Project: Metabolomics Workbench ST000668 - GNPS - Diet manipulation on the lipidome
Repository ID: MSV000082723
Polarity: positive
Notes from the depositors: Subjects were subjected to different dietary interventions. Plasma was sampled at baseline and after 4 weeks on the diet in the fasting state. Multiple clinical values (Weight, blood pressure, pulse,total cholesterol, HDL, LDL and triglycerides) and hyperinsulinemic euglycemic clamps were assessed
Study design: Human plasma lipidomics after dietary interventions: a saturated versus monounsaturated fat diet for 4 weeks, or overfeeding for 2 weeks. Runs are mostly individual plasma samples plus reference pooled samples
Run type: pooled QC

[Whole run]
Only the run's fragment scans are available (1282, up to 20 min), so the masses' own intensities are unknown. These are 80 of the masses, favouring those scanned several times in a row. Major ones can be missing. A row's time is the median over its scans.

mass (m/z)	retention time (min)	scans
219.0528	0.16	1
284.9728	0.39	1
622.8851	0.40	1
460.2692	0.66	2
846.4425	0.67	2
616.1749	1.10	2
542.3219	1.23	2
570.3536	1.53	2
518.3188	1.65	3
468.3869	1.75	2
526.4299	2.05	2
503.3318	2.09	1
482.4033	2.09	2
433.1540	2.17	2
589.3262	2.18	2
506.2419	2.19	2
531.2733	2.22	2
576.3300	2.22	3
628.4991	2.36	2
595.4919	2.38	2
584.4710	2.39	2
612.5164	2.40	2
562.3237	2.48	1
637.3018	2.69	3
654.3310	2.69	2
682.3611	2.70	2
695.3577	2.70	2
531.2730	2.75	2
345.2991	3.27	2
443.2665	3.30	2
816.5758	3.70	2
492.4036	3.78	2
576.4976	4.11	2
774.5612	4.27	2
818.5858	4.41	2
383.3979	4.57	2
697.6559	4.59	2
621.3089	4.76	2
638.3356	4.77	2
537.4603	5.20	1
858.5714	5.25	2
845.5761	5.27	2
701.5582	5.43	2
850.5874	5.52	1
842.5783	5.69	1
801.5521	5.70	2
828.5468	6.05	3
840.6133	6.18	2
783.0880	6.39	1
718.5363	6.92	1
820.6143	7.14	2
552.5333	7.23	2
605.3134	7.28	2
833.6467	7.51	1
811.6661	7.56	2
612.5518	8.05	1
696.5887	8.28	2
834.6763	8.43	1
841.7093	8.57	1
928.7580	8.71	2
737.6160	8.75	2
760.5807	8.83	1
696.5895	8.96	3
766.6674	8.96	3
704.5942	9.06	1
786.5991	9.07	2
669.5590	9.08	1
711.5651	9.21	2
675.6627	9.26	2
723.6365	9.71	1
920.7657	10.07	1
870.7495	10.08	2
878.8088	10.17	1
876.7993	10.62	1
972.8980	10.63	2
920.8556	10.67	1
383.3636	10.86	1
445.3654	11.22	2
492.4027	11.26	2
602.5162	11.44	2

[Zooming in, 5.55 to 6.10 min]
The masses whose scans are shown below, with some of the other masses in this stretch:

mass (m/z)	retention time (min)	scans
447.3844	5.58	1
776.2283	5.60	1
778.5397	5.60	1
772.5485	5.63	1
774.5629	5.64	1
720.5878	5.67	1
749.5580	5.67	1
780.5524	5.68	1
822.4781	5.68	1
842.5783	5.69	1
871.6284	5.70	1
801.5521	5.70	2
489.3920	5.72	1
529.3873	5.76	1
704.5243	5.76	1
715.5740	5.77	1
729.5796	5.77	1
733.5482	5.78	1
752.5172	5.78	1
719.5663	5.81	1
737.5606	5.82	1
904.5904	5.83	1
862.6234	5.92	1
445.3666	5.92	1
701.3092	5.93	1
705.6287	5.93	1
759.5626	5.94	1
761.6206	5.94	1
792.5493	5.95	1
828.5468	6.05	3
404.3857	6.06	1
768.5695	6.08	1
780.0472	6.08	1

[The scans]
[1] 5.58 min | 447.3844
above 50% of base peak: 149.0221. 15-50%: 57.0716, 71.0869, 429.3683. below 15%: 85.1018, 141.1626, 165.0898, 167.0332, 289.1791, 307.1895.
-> Tentative composition C29H51O3+. A better scan would help confirm this.

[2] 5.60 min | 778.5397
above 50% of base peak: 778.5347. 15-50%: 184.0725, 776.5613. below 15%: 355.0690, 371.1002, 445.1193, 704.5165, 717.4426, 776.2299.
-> PC 36:6, C44H76NO8P, [M+H]+; phosphatidylcholine by its class-specific fragments.
Peak assignments: 778.5347 = precursor; 184.0725 = C5H15NO4P+

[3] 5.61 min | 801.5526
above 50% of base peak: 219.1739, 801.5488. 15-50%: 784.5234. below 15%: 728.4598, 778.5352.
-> [M+NH4]+ of C48H69N3O6; best candidate, uncertain: Irganox 3114, CC(C)(C)c1cc(Cn2c(=O)n(Cc3cc(C(C)(C)C)c(O)c(C(C)(C)C)c3)c(=O)n(Cc3cc(C(C)(C)C)c(O)c(C(C)(C)C)c3)c2=O)cc(C(C)(C)C)c1O. (p = 0.65). Class: Benzene and substituted derivatives.
Peak assignments: 801.5488 = precursor; 784.5234 = C48H70N3O6+ (NH3 lost); 728.4598 = C44H62N3O6+ (C4H11N lost); 219.1739 = C15H23O+
Chance of each structure for C48H69N3O6 [M+NH4]+: Irganox 3114, CC(C)(C)c1cc(Cn2c(=O)n(Cc3cc(C(C)(C)C)c(O)c(C(C)(C)C)c3)c(=O)n(Cc3cc(C(C)(C)C)c(O)c(C(C)(C)C)c3)c2=O)cc(C(C)(C)C)c1O 0.65; other 0.35

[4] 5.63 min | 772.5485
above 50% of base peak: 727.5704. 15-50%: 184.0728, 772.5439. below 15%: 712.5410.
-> Tentative composition C42H79NO9P+.

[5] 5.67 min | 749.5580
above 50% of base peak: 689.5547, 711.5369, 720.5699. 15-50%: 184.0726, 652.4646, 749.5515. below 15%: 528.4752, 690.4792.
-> Tentative composition C43H78N2O6P+.

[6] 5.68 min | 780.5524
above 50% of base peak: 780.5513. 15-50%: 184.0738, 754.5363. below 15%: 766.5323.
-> Lipid: PC 36:5 (C44H78NO8P, [M+H]+).
Peak assignments: 780.5513 = precursor; 766.5323 = C43H77NO8P+ (CH2 lost); 754.5363 = C42H77NO8P+ (C2H2 lost)

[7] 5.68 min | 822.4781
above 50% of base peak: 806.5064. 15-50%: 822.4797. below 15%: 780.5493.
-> Elutes with scan 3, and the two masses fit one molecule, C48H69N3O6, as [M+NH4]+ there and [M+K]+ here. That would make the ion C48H69KN3O6+.

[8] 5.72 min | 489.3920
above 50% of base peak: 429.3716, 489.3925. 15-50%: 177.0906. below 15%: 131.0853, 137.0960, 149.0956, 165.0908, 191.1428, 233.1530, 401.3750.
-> Composition C31H53O4+; not identified further. (p = 0.98).
Peak assignments: 489.3925 = precursor; 429.3716 = C29H49O2+ (C2H4O2 lost); 401.3750 = C28H49O+ (C3H4O3 lost); 233.1530 = C15H21O2+; 191.1428 = C13H19O+; 177.0906 = C11H13O2+; 165.0908 = C10H13O2+; 149.0956 = C10H13O+; 137.0960 = C9H13O+; 131.0853 = C10H11+

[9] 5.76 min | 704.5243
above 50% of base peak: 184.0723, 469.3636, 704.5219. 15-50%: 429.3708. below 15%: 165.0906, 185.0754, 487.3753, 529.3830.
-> Likely formula C38H74NO8P ([M+H]+, ion C38H75NO8P+). (p = 0.92).
Peak assignments: 704.5219 = precursor; 529.3830 = C26H58O8P+; 469.3636 = C24H54O6P+; 184.0723 = C5H15NO4P+; 165.0906 = C10H13O2+

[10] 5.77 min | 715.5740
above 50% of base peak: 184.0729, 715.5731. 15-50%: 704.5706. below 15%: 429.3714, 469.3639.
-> sphingomyelin; SM 35:2;O2; C40H79N2O6P; [M+H]+.
Peak assignments: 715.5731 = precursor; 184.0729 = C5H15NO4P+

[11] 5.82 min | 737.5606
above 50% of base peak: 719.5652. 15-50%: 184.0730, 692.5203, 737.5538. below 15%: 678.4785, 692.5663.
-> Appears at about the same time as scan 10, and together they fit one molecule, C40H79N2O6P, as [M+H]+ there and [M+Na]+ here. So this ion is probably C40H79N2NaO6P+.

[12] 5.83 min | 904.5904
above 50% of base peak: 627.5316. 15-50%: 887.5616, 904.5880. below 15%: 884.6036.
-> Likely formula C47H83O13P ([M+NH4]+, ion C47H87NO13P+). (p = 0.99).
Peak assignments: 904.5880 = precursor; 887.5616 = C47H84O13P+ (NH3 lost); 627.5316 = C41H71O4+

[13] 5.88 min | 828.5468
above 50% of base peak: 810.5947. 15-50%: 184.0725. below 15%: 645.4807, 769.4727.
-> Tentative composition C48H79NO8P+.

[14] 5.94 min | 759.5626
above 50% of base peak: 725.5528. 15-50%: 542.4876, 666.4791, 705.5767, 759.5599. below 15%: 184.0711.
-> Tentative composition C41H80N2O8P+.

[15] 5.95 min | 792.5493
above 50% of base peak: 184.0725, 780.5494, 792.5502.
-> Likely formula C45H78NO8P ([M+H]+, ion C45H79NO8P+). (p = 0.81).
Peak assignments: 792.5502 = precursor; 184.0725 = C5H15NO4P+

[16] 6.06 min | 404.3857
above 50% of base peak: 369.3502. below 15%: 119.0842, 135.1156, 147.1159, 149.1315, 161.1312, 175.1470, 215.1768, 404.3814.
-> Composition C27H50NO+; not identified further. (p = 0.98).
Peak assignments: 369.3502 = C27H45+ (H2O + NH3 lost); 175.1470 = C13H19+; 161.1312 = C12H17+; 149.1315 = C11H17+; 147.1159 = C11H15+; 135.1156 = C10H15+; 119.0842 = C9H11+

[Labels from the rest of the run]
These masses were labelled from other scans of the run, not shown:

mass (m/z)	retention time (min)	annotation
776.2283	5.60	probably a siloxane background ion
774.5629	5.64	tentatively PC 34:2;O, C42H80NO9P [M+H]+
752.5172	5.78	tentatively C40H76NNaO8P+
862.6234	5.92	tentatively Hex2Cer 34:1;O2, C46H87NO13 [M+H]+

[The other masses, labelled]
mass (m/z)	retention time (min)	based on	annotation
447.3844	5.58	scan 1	tentatively C29H51O3+
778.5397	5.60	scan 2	PC 36:6, C44H76NO8P [M+H]+
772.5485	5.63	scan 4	tentatively C42H79NO9P+
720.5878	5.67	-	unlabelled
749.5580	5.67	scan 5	tentatively C43H78N2O6P+
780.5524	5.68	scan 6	PC 36:5, C44H78NO8P [M+H]+
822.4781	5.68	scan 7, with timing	probably [M+K]+ of the molecule that gives 801.5521 (tentatively Irganox 3114), usually a lab contaminant
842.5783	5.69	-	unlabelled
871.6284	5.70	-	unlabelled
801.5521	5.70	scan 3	tentatively Irganox 3114, C48H69N3O6 [M+NH4]+, usually a lab contaminant
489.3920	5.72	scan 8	C31H53O4+
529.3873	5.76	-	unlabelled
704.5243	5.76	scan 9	probably C38H74NO8P [M+H]+
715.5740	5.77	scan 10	SM 35:2;O2, C40H79N2O6P [M+H]+
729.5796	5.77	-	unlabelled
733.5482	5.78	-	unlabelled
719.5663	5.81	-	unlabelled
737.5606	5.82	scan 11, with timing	probably [M+Na]+ of the molecule that gives 715.5740 (SM 35:2;O2)
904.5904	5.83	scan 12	probably C47H83O13P [M+NH4]+
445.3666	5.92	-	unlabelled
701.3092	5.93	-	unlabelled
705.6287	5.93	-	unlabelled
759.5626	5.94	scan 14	tentatively C41H80N2O8P+
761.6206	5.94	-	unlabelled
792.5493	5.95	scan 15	probably C45H78NO8P [M+H]+
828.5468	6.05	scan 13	tentatively C48H79NO8P+
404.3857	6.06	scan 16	C27H50NO+
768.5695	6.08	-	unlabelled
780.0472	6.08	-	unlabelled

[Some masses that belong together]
- At 5.70 min, 2 masses probably come from one molecule, tentatively Irganox 3114 (C48H69N3O6), usually a lab contaminant: 801.5521 [M+NH4]+ and 822.4781 [M+K]+.
- At 5.77 min, 2 masses probably come from one molecule, SM 35:2;O2 (C40H79N2O6P): 715.5740 [M+H]+ and 737.5606 [M+Na]+.